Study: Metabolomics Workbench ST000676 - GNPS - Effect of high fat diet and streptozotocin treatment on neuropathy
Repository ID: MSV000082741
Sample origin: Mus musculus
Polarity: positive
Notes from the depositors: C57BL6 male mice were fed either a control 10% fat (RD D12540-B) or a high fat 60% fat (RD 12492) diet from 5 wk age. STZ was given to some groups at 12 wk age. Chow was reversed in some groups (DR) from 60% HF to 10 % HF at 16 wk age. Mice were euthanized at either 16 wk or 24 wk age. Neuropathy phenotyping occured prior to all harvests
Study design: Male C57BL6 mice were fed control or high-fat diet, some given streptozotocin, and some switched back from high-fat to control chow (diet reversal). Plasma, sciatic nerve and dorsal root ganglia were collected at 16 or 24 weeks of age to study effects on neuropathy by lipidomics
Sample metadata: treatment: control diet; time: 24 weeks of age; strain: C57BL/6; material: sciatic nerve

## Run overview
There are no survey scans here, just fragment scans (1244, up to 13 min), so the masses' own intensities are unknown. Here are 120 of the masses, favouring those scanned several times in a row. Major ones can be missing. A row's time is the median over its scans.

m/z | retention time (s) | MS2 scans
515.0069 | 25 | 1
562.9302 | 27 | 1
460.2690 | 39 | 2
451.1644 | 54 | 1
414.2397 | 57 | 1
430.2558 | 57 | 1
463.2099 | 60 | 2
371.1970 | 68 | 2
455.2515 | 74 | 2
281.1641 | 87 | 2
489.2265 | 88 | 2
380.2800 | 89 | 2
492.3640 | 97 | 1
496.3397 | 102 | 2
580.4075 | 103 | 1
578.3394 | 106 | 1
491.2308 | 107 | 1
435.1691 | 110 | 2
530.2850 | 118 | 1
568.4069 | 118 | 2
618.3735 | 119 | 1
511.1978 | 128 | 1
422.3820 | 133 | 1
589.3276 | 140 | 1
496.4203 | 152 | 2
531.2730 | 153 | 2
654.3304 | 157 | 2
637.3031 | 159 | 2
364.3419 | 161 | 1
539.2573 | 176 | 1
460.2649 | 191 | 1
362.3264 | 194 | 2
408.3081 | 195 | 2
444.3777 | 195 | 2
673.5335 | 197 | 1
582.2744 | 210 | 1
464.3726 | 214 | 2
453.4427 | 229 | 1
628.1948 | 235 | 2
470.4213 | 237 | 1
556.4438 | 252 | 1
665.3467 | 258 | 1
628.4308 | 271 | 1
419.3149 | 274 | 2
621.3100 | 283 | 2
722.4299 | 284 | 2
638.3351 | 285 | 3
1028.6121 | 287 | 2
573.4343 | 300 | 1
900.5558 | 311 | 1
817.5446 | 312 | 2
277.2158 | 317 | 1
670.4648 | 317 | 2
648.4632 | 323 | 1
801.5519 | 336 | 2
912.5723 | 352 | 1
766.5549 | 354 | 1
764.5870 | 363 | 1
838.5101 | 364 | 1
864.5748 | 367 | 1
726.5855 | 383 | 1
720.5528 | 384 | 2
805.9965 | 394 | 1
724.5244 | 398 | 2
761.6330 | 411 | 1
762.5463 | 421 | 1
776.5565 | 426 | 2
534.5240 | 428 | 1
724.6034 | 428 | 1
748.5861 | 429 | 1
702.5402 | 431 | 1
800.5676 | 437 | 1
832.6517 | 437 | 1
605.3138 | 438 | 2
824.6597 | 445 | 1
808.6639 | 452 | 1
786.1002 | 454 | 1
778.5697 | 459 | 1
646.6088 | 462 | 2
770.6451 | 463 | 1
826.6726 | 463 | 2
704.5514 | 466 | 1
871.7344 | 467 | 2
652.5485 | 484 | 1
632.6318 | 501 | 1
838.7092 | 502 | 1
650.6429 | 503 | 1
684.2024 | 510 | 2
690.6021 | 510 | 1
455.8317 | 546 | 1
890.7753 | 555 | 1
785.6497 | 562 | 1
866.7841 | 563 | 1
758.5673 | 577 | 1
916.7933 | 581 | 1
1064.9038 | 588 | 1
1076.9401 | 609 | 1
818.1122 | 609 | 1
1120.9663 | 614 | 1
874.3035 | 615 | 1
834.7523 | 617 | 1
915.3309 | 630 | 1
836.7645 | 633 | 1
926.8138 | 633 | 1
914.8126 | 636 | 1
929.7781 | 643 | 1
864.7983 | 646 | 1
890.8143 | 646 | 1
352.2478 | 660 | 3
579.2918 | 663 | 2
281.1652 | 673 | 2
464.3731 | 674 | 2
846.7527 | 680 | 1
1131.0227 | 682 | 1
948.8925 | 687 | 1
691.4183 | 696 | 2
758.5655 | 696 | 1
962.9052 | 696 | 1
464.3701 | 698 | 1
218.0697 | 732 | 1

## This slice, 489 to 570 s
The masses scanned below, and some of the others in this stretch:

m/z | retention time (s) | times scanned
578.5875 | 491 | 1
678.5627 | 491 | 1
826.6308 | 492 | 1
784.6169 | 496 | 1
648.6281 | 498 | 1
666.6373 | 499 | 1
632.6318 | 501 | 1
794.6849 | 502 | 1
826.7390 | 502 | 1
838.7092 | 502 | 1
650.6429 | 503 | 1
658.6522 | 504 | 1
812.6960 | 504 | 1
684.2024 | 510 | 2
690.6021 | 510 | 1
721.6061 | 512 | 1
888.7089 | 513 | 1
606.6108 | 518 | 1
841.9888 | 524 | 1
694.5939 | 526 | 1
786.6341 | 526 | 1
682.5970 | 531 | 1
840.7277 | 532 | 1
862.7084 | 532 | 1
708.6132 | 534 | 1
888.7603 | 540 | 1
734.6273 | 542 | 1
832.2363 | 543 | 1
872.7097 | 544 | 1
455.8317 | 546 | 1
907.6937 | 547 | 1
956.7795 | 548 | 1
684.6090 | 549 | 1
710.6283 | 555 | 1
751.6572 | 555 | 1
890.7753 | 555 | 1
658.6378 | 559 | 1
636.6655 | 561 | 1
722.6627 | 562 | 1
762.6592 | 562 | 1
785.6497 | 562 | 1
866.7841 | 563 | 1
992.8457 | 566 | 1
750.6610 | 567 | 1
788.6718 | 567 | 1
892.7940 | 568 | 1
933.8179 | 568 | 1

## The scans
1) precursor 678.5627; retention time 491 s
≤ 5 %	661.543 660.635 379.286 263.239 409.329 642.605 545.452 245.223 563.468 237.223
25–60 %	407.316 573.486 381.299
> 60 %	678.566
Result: triacylglycerol; TG 38:3; C41H72O6; [M+NH4]+. Only the total of carbons and double bonds is known.
Fragment ions: 678.566 C41H76NO6+ (precursor); 661.543 C41H73O6+ (NH3 lost); 573.486 C37H65O4+; 407.316 C25H43O4+; 381.299 C23H41O4+; 379.286 C23H39O4+

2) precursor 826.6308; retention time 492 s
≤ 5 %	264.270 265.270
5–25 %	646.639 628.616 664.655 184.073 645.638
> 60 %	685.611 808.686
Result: Ion formula C47H89NO8P+; adduct and structure open. (p = 0.91). Likely class: Glycerophospholipids.
Fragment ions: 685.611 C45H81O4+; 184.073 C5H15NO4P+

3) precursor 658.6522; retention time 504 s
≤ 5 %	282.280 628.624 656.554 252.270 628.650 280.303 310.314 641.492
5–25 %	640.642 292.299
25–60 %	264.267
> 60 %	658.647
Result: Ion C44H84NO2+, likely [M+H-H2O]+ of C44H85NO3; structure open. (p = 0.97). Likely class: Sphingolipids.
Fragment ions: 658.647 C44H84NO2+ (precursor); 640.642 C44H82NO+ (H2O lost); 292.299 C20H38N+; 282.280 C18H36NO+; 264.267 C18H34N+; 252.270 C17H34N+

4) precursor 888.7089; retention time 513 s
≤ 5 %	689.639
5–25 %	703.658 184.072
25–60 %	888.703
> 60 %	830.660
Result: Ion formula probably C50H99NO9P+. This ion alone may not settle the call. (p = 0.65).
Fragment ions: 888.703 C50H99NO9P+ (precursor); 830.660 C47H93NO8P+ (C3H6O lost); 703.658 C46H87O4+; 184.072 C5H15NO4P+

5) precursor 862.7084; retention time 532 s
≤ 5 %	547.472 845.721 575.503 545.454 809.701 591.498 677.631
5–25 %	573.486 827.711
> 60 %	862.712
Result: [M+Na]+ of HexCer 44:1;O2, C50H97NO8. This ion alone may not settle the call. (p = 0.92).
Fragment ions: 862.712 C50H97NNaO8+ (precursor); 573.486 C35H66NaO4+; 545.454 C33H62NaO4+

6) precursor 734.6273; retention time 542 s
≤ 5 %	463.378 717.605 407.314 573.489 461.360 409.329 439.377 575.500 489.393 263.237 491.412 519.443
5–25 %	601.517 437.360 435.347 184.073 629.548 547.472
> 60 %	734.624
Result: [M+NH4]+ of TG 42:3, C45H80O6 (rule-based lipid annotation). Sum composition; the individual chains are not resolved.
Fragment ions: 734.624 C45H84NO6+ (precursor); 717.605 C45H81O6+ (NH3 lost); 629.548 C41H73O4+; 601.517 C39H69O4+; 575.500 C37H67O4+; 573.489 C37H65O4+; 547.472 C35H63O4+; 489.393 C31H53O4+; 463.378 C29H51O4+; 461.360 C29H49O4+; 439.377 C27H51O4+; 437.360 C27H49O4+; 435.347 C27H47O4+; 409.329 C25H45O4+; 407.314 C25H43O4+; 263.237 C18H31O+

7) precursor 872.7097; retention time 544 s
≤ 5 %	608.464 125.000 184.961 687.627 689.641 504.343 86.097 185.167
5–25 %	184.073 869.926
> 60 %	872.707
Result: PC 42:1, C50H98NO8P, [M+H]+; phosphatidylcholine by its class-specific fragments.
Fragment ions: 872.707 C50H99NO8P+ (precursor); 687.627 C45H83O4+; 608.464 C32H67NO7P+; 184.073 C5H15NO4P+; 125.000 C2H6O4P+

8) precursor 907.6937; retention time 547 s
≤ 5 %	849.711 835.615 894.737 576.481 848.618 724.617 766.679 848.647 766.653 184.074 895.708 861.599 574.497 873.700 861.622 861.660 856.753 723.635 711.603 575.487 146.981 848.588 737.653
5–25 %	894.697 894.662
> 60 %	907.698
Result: Ion formula probably C53H97NO8P+. The selected precursor is its M+1 isotope peak. (p = 0.59)

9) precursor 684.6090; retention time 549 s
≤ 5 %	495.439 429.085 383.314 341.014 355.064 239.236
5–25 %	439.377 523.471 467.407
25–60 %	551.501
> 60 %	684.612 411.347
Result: Lipid: TG 38:0 (C41H78O6, [M+NH4]+).
Fragment ions: 684.612 C41H82NO6+ (precursor); 551.501 C35H67O4+; 523.471 C33H63O4+; 495.439 C31H59O4+; 467.407 C29H55O4+; 439.377 C27H51O4+; 411.347 C25H47O4+

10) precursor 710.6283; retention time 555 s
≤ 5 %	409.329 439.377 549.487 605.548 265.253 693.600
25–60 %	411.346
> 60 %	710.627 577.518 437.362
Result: Lipid: TG 40:1 (C43H80O6, [M+NH4]+). Sum composition; the individual chains are not resolved.
Fragment ions: 710.627 C43H84NO6+ (precursor); 577.518 C37H69O4+; 439.377 C27H51O4+; 437.362 C27H49O4+; 411.346 C25H47O4+; 409.329 C25H45O4+

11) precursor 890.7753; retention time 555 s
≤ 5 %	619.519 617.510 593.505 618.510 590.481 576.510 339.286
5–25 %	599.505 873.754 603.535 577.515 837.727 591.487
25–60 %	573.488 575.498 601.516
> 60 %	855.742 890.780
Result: Ion C55H104NO7+, likely [M+NH4]+ of C55H100O7; structure open. (p = 0.97). Likely class: Glycerolipids.
Fragment ions: 890.780 C55H104NO7+ (precursor); 873.754 C55H101O7+ (NH3 lost); 855.742 C55H99O6+ (H2O + NH3 lost); 837.727 C55H97O5+ (2 H2O + NH3 lost); 603.535 C39H71O4+; 601.516 C39H69O4+; 577.515 C37H69O4+; 573.488 C37H65O4+

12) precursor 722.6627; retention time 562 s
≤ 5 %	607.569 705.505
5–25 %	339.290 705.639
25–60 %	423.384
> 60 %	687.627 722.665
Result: Fragments are those of a diacylglycerol. Mass fits DG 18:1_24:1, C45H84O5, as [M+NH4]+. Chain lengths come from the fragments; sn-positions and double-bond positions are open.
Fragment ions: 722.665 C45H88NO5+ (precursor); 705.639 C45H85O5+ (NH3 lost); 687.627 C45H83O4+ (H2O + NH3 lost); 423.384 C27H51O3+; 339.290 C21H39O3+

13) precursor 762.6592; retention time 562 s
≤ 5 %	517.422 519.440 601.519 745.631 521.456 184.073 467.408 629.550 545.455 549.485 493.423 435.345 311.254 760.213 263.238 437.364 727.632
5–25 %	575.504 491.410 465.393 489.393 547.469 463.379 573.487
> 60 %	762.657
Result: [M+NH4]+ of TG 44:3, C47H84O6 (rule-based lipid annotation).
Fragment ions: 762.657 C47H88NO6+ (precursor); 745.631 C47H85O6+ (NH3 lost); 629.550 C41H73O4+; 601.519 C39H69O4+; 575.504 C37H67O4+; 573.487 C37H65O4+; 549.485 C35H65O4+; 547.469 C35H63O4+; 545.455 C35H61O4+; 521.456 C33H61O4+; 519.440 C33H59O4+; 517.422 C33H57O4+; 493.423 C31H57O4+; 491.410 C31H55O4+; 489.393 C31H53O4+; 467.408 C29H55O4+; 465.393 C29H53O4+; 463.379 C29H51O4+; 435.345 C27H47O4+; 263.238 C18H31O+

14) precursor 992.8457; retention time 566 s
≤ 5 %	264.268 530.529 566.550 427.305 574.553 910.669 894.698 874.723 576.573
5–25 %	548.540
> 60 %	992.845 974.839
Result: Ion C60H114NO9+, likely [M+H]+ of C60H113NO9; structure open. (p = 0.98). Likely class: Sphingolipids.
Candidates for C60H113NO9 [M+H]+, with the chance of each: CCCCCCCCC=CCCCCCCCC(=O)OCC1OC(OCC(NC(=O)CCCCCCCCCCCCCCCCC)C(O)C=CCCCCCCCCCCCCC)C(O)C(O)C1O (in silico): 9%; CCCCCCC=CCCCCCCCCCC(=O)OC1C(OCC(NC(=O)CCCCCCCCCCCCCCCCC)C(O)C=CCCCCCCCCCCCCC)OC(CO)C(O)C1O (in silico): 6%; other: 85%
Fragment ions: 992.845 C60H114NO9+ (precursor); 974.839 C60H112NO8+ (H2O lost); 574.553 C38H72NO2+; 566.550 C36H72NO3+; 548.540 C36H70NO2+; 427.305 C24H43O6+; 264.268 C18H34N+

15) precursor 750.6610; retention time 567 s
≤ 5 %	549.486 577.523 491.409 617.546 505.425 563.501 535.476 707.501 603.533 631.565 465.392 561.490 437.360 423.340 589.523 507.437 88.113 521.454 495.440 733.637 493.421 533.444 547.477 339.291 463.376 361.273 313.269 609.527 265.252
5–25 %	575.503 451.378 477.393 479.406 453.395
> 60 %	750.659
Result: Ion formula C46H88NO6+; adduct and structure open. (p = 1.00). Likely class: Glycerolipids.
Fragment ions: 750.659 C46H88NO6+ (precursor); 733.637 C46H85O6+ (NH3 lost); 631.565 C41H75O4+; 617.546 C40H73O4+; 603.533 C39H71O4+; 575.503 C37H67O4+; 563.501 C36H67O4+; 561.490 C36H65O4+; 549.486 C35H65O4+; 521.454 C33H61O4+; 507.437 C32H59O4+; 505.425 C32H57O4+; 495.440 C31H59O4+; 493.421 C31H57O4+; 491.409 C31H55O4+; 479.406 C30H55O4+; 477.393 C30H53O4+; 465.392 C29H53O4+; 463.376 C29H51O4+; 453.395 C28H53O4+; 451.378 C28H51O4+; 437.360 C27H49O4+; 361.273 C23H37O3+

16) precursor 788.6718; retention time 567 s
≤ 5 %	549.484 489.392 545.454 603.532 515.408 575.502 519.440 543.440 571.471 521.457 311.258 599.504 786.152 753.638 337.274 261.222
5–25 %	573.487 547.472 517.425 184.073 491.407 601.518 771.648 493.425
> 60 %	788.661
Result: Lipid: TG 46:4 (C49H86O6, [M+NH4]+).
Fragment ions: 771.648 C49H87O6+ (NH3 lost); 753.638 C49H85O5+ (H2O + NH3 lost); 603.532 C39H71O4+; 601.518 C39H69O4+; 599.504 C39H67O4+; 575.502 C37H67O4+; 573.487 C37H65O4+; 571.471 C37H63O4+; 549.484 C35H65O4+; 547.472 C35H63O4+; 545.454 C35H61O4+; 543.440 C35H59O4+; 521.457 C33H61O4+; 519.440 C33H59O4+; 517.425 C33H57O4+; 515.408 C33H55O4+; 493.425 C31H57O4+; 491.407 C31H55O4+; 489.392 C31H53O4+; 337.274 C21H37O3+; 311.258 C19H35O3+; 261.222 C18H29O+

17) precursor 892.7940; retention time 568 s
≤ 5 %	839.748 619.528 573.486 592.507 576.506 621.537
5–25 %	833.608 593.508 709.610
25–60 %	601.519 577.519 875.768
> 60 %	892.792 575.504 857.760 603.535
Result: Ion C55H106NO7+, likely [M+NH4]+ of C55H102O7; structure open. (p = 0.99). Likely class: Glycerolipids.
Fragment ions: 892.792 C55H106NO7+ (precursor); 875.768 C55H103O7+ (NH3 lost); 857.760 C55H101O6+ (H2O + NH3 lost); 839.748 C55H99O5+ (2 H2O + NH3 lost); 619.528 C39H71O5+; 603.535 C39H71O4+; 577.519 C37H69O4+; 575.504 C37H67O4+

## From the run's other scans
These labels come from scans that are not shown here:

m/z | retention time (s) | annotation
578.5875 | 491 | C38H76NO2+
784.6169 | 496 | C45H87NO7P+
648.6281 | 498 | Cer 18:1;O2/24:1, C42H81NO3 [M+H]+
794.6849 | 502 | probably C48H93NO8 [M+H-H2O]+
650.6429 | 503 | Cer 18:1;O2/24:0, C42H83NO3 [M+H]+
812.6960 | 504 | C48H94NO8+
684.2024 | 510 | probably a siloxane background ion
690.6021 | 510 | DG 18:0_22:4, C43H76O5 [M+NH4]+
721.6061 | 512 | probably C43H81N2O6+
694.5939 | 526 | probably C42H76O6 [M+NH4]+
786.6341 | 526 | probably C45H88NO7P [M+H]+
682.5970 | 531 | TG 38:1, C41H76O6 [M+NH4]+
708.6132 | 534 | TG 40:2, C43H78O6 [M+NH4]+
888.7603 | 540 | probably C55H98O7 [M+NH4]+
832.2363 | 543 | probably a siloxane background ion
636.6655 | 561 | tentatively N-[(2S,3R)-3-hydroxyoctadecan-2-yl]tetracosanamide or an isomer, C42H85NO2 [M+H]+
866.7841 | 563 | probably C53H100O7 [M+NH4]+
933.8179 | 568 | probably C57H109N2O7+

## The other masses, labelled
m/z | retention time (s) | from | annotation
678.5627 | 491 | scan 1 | TG 38:3, C41H72O6 [M+NH4]+
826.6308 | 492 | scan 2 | C47H89NO8P+
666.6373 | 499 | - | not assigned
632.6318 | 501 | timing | probably [M+H-H2O]+ of the molecule that gives 650.6429 (Cer 18:1;O2/24:0)
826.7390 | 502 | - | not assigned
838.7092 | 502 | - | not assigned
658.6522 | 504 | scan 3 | probably C44H85NO3 [M+H-H2O]+
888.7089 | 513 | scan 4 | tentatively C50H99NO9P+
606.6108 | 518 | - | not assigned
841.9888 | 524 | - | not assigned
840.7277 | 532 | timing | probably [M+H]+ of the molecule that gives 862.7084 (likely HexCer 44:1;O2)
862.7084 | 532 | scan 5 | likely HexCer 44:1;O2, C50H97NO8 [M+Na]+
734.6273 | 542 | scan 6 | TG 42:3, C45H80O6 [M+NH4]+
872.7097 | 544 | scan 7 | PC 42:1, C50H98NO8P [M+H]+
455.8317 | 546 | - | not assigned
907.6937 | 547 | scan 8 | perhaps an isotope peak of C53H97NO8P+
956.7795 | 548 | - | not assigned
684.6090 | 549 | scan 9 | TG 38:0, C41H78O6 [M+NH4]+
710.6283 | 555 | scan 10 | TG 40:1, C43H80O6 [M+NH4]+
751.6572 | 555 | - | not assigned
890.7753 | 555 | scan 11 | probably C55H100O7 [M+NH4]+
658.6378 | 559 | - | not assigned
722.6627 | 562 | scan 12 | DG 18:1_24:1, C45H84O5 [M+NH4]+
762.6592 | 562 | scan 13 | TG 44:3, C47H84O6 [M+NH4]+
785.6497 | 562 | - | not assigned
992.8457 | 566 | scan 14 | probably C60H113NO9 [M+H]+
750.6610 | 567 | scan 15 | C46H88NO6+
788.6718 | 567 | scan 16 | TG 46:4, C49H86O6 [M+NH4]+
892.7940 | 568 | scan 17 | probably C55H102O7 [M+NH4]+

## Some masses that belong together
- At 503 s, 2 masses probably come from one molecule, Cer 18:1;O2/24:0 (C42H83NO3): 650.6429 [M+H]+ and 632.6318 [M+H-H2O]+.
- At 532 s, 2 masses probably come from one molecule, likely HexCer 44:1;O2 (C50H97NO8): 862.7084 [M+Na]+ and 840.7277 [M+H]+.